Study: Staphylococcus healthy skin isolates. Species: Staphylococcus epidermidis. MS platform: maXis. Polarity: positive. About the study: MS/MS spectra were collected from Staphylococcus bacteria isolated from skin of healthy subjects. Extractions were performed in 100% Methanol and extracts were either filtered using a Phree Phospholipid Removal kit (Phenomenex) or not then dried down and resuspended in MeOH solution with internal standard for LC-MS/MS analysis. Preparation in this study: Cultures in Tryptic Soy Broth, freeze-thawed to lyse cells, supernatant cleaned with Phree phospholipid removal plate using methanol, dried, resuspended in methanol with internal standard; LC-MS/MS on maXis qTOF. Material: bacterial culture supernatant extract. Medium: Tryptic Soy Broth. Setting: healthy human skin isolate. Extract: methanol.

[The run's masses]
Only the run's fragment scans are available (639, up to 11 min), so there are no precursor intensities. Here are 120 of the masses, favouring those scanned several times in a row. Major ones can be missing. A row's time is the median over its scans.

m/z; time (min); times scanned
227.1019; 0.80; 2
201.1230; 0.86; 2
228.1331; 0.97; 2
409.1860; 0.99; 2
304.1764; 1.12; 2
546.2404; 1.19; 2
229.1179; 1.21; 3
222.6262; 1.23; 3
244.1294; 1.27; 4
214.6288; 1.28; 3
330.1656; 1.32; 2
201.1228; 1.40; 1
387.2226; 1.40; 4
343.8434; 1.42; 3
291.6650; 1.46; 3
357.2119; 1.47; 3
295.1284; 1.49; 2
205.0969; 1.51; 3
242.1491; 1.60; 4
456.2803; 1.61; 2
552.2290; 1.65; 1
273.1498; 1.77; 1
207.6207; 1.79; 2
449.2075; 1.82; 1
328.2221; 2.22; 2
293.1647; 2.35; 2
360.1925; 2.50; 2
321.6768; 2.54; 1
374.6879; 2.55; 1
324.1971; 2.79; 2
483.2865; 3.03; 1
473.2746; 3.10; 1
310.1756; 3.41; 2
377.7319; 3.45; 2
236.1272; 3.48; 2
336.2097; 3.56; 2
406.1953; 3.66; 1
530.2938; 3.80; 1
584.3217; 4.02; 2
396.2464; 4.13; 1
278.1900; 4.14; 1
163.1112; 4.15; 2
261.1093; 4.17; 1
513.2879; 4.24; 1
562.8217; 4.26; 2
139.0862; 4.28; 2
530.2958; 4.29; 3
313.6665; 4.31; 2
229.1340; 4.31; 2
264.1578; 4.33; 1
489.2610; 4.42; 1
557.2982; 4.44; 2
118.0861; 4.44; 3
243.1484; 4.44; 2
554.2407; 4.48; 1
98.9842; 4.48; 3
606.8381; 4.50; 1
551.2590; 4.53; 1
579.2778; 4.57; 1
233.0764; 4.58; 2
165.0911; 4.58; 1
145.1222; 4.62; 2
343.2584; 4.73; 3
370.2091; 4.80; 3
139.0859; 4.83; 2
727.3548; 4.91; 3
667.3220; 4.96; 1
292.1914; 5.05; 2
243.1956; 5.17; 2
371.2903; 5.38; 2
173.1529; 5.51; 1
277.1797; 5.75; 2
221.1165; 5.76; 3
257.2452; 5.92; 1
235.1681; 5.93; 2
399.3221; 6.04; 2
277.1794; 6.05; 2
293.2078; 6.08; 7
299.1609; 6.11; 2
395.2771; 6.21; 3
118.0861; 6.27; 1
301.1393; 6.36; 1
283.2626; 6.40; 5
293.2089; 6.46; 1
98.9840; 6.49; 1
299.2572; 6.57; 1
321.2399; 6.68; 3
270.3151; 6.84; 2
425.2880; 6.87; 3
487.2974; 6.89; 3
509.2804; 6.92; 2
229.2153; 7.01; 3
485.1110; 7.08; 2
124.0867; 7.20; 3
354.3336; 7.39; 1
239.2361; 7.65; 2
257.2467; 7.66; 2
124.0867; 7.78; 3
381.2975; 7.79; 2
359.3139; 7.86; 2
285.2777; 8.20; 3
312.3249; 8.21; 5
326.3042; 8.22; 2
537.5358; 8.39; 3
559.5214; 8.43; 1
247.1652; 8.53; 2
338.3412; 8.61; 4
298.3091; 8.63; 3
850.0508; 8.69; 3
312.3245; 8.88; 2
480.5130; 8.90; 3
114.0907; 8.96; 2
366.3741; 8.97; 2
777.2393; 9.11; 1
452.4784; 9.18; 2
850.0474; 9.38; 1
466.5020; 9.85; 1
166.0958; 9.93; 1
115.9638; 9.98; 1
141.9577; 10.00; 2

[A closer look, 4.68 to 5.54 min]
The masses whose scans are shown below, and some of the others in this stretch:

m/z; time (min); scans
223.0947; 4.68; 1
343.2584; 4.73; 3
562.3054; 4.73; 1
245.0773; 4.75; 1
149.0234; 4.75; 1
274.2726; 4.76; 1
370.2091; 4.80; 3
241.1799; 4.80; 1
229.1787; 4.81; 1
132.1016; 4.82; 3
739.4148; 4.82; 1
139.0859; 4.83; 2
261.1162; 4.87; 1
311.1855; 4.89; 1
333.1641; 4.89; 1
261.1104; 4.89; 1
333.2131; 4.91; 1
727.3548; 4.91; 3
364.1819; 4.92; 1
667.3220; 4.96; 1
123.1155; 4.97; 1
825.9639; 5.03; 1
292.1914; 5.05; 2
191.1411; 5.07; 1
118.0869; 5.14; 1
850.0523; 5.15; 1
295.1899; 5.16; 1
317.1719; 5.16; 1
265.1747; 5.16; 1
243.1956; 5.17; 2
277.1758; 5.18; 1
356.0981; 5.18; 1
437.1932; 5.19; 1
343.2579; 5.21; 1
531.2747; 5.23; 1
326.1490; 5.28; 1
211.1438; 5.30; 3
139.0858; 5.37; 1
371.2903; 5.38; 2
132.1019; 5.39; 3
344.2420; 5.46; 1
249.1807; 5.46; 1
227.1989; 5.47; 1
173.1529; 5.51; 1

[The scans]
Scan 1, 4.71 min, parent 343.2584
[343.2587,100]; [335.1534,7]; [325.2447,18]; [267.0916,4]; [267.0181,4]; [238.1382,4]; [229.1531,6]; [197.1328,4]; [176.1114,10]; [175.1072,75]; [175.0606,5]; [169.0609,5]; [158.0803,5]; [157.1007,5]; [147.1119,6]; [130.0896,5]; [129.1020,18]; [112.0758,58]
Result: Likely formula C18H34N2O4 ([M+H]+, ion C18H35N2O4+).
Ranked candidates for C18H34N2O4 [M+H]+: CCCCCCCCCCC(=O)NC(CCCNC(C)=O)C(=O)O (in silico): 0.11; CCCCCCCCCCC(=O)NCCCC(NC(C)=O)C(=O)O (in silico): 0.03; other: 0.86

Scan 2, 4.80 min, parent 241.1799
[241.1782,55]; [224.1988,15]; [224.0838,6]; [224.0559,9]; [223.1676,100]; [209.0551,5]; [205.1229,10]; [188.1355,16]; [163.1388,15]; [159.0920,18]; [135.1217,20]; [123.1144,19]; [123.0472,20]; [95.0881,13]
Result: Best ion formula, uncertain: C14H25O3+. This scan alone may not settle the call.

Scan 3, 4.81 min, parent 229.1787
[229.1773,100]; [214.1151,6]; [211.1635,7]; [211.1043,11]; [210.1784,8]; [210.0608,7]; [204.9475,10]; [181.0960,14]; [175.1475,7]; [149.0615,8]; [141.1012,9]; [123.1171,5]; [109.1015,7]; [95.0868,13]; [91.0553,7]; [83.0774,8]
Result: Mass differences fit 3 H2O to 175.1475. Best ion formula, uncertain: C13H25O3+. This scan alone may not settle the call.

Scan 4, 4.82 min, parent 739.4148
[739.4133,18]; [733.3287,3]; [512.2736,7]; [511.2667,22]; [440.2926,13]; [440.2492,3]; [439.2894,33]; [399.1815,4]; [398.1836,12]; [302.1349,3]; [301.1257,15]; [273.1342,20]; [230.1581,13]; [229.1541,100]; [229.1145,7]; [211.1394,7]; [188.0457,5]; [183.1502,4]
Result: Likely formula C37H54N8O8 ([M+H]+, ion C37H55N8O8+).

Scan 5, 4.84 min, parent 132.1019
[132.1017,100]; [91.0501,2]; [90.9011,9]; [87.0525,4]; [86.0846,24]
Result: Best ion formula, uncertain: C6H14NO2+.

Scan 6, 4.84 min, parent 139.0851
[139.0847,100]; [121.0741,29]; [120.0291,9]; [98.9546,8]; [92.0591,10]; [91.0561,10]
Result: Mass differences fit H2O to 121.0741. Composition C7H11N2O+; not identified further. This scan alone may not settle the call.

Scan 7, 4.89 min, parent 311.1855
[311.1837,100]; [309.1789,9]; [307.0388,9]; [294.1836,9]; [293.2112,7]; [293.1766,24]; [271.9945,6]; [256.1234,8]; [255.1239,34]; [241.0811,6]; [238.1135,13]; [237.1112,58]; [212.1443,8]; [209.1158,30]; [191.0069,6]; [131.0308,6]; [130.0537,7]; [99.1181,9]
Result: Mass differences fit H2O to 293.1766, C4H8 to 255.1239. Best ion formula, uncertain: C17H27O5+. This scan alone may not settle the call.

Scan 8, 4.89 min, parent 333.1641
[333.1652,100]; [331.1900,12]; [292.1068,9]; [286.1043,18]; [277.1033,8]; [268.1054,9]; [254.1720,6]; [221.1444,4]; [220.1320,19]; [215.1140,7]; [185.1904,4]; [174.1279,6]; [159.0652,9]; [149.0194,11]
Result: Mass differences fit C4H8 to 277.1033. Best ion formula, uncertain: C17H26NaO5+. Another ion of the same compound would help confirm this.

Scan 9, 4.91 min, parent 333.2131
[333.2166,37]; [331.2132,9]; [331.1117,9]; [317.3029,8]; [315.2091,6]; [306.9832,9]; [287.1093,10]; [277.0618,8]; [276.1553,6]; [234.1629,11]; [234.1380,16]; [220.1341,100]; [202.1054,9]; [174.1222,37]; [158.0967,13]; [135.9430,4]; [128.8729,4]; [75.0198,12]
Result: Best ion formula, uncertain: C19H29N2O3+. This scan alone may not settle the call.

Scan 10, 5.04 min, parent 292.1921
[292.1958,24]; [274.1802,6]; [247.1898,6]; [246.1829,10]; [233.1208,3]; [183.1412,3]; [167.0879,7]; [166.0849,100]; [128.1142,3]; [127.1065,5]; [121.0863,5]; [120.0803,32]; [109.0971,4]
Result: Tentatively Phe-C8:0, CCCCCCCC(=O)NC(Cc1ccccc1)C(=O)O (C17H25NO3, [M+H]+). Likely class: Carboxylic acids and derivatives.
Ranked candidates for C17H25NO3 [M+H]+: Phe-C8:0, CCCCCCCC(=O)NC(Cc1ccccc1)C(=O)O: 0.54; other: 0.46

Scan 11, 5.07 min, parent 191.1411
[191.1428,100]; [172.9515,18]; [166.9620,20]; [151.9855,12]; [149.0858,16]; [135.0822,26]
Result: Best ion formula, uncertain: C13H19O+. This scan alone may not settle the call.

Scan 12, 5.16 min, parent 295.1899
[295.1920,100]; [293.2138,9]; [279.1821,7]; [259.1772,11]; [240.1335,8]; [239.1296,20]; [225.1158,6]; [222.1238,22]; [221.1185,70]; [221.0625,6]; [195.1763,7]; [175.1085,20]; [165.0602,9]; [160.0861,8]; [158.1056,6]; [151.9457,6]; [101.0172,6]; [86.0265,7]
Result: Mass differences fit C4H8 to 239.1296. Likely formula C17H26O4 ([M+H]+, ion C17H27O4+). This scan alone may not settle the call.

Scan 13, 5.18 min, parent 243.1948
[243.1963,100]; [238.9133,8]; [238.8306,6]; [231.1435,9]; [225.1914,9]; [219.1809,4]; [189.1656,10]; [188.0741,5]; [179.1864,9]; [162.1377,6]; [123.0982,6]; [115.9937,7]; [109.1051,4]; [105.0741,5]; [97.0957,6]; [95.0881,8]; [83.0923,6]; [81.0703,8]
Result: Best ion formula, uncertain: C14H27O3+. This scan alone may not settle the call.

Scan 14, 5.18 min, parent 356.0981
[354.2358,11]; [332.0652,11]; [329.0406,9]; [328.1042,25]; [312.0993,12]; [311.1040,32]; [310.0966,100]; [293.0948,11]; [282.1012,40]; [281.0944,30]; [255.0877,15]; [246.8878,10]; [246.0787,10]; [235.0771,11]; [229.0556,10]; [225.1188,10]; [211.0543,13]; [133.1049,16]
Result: Mass differences fit CO to 328.1042, C2H2O3 to 282.1012. Likely formula C21H13N3O3 ([M+H]+, ion C21H14N3O3+). This scan alone may not settle the call.
Ranked candidates for C21H13N3O3 [M+H]+: Pityriacitrin B, O=C(O)c1cc2c([nH]c3ccccc32)c(C(=O)c2c[nH]c3ccccc23)n1: 0.31; O=C(O)c1cc2c([nH]c3ccccc32)c(=O)c(-c2c[nH]c3ccccc23)n1: 0.07; other: 0.62

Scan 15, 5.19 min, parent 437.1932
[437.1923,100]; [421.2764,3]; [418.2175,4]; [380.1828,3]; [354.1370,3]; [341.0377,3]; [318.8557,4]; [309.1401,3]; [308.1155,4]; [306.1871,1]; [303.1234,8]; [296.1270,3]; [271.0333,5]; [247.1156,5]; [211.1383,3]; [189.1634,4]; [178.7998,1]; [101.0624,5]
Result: Best ion formula, uncertain: C24H30NaO6+. Another ion of the same compound would help confirm this.

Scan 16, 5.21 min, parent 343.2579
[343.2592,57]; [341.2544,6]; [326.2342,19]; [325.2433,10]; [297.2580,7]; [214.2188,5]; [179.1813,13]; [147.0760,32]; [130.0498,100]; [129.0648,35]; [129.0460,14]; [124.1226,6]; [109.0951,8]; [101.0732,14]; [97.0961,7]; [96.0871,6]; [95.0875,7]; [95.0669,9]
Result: Fragments: 130.0498 C5H8NO3+, 129.0648 C5H9N2O2+. Likely formula C18H34N2O4 ([M+H]+, ion C18H35N2O4+). Likely class: Carboxylic acids and derivatives.

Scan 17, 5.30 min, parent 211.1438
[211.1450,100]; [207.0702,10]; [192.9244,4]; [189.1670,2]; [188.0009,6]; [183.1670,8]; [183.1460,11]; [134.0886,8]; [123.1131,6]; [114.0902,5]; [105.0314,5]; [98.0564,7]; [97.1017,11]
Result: Composition C11H19N2O2+; not identified further. This scan alone may not settle the call.

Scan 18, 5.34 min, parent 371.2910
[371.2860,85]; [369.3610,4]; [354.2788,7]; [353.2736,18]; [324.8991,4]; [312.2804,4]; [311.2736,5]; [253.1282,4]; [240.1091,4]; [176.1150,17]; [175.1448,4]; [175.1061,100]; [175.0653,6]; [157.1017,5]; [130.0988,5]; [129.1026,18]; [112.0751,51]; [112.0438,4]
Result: Best ion formula, uncertain: C20H39N2O4+. This scan alone may not settle the call.

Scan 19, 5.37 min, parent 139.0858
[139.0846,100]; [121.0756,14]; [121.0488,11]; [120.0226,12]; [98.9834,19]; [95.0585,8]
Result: Mass differences fit H2O to 121.0756. Best ion formula, uncertain: C7H11N2O+.

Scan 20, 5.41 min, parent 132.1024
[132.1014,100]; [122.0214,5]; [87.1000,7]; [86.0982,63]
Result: Mass differences fit CH2O2 to 86.0982. Likely formula C6H13NO2 ([M+H]+, ion C6H14NO2+). Likely class: Carboxylic acids and derivatives.

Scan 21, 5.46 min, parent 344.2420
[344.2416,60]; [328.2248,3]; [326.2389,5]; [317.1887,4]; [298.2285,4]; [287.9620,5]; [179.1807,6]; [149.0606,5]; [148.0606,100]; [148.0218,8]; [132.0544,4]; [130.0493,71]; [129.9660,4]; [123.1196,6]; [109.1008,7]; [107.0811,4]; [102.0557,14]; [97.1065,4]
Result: Likely formula C18H33NO5 ([M+H]+, ion C18H34NO5+). Likely class: Carboxylic acids and derivatives.

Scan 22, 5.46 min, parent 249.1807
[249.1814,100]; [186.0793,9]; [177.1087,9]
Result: Best ion formula, uncertain: C14H26NaO2+. Another ion of the same compound would help confirm this.

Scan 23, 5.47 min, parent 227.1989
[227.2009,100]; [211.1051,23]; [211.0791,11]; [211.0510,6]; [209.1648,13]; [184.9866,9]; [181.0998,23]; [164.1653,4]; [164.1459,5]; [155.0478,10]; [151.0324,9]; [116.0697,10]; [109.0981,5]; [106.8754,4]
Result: Best ion formula, uncertain: C14H27O2+. This scan alone may not settle the call.

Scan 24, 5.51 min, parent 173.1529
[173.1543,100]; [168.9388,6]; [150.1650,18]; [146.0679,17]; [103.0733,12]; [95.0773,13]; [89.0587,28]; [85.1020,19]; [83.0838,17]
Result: Likely formula C10H20O2 ([M+H]+, ion C10H21O2+).
Ranked candidates for C10H20O2 [M+H]+: Capric acid, CCCCCCCCCC(=O)O: 0.37; Hexyl butyrate, CCCCCCOC(=O)CCC: 0.05; other: 0.58

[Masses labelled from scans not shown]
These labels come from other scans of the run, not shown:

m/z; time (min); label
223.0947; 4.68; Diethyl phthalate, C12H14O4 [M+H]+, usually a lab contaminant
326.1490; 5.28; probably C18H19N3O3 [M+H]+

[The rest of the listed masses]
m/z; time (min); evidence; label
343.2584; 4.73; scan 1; probably C18H34N2O4 [M+H]+
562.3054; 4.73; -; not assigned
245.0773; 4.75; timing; probably [M+Na]+ of the molecule that gives 223.0947 (Diethyl phthalate), usually a lab contaminant
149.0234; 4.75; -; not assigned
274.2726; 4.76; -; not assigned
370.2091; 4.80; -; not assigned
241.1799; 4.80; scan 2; tentatively C14H25O3+
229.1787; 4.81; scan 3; tentatively C13H25O3+
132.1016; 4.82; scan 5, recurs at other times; tentatively C6H14NO2+ (perhaps background, or a peak's tail)
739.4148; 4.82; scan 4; probably C37H54N8O8 [M+H]+
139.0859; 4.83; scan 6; probably C7H11N2O+
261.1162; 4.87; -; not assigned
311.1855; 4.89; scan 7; tentatively C17H27O5+
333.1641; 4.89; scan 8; tentatively C17H26NaO5+
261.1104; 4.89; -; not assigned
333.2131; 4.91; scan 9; tentatively C19H29N2O3+
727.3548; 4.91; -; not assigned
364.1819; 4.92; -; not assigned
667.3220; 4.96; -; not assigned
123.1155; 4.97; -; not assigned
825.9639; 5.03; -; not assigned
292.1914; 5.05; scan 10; tentatively Phe-C8:0, C17H25NO3 [M+H]+
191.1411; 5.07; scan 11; tentatively C13H19O+
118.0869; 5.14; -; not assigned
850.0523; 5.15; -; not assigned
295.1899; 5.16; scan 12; probably C17H26O4 [M+H]+
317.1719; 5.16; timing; probably [M+Na]+ of the molecule that gives 295.1899 (C17H26O4)
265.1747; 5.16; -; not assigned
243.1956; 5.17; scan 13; tentatively C14H27O3+
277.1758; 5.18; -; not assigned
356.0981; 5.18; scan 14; probably C21H13N3O3 [M+H]+
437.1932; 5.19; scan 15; tentatively C24H30NaO6+
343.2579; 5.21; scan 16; probably C18H34N2O4 [M+H]+
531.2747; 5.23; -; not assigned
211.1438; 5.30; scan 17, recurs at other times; probably C11H19N2O2+ (perhaps background, or a peak's tail)
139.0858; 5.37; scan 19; tentatively C7H11N2O+
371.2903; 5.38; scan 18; tentatively C20H39N2O4+
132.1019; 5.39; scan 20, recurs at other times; probably C6H13NO2 [M+H]+ (perhaps background, or a peak's tail)
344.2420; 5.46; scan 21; probably C18H33NO5 [M+H]+
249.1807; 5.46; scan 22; tentatively C14H26NaO2+
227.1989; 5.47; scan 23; tentatively C14H27O2+
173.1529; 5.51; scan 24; probably C10H20O2 [M+H]+

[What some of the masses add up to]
- At 4.68 min, 2 masses probably come from one molecule, Diethyl phthalate (C12H14O4), usually a lab contaminant: 223.0947 [M+H]+ and 245.0773 [M+Na]+.
- At 5.16 min, 2 masses probably come from one molecule, C17H26O4: 295.1899 [M+H]+ and 317.1719 [M+Na]+.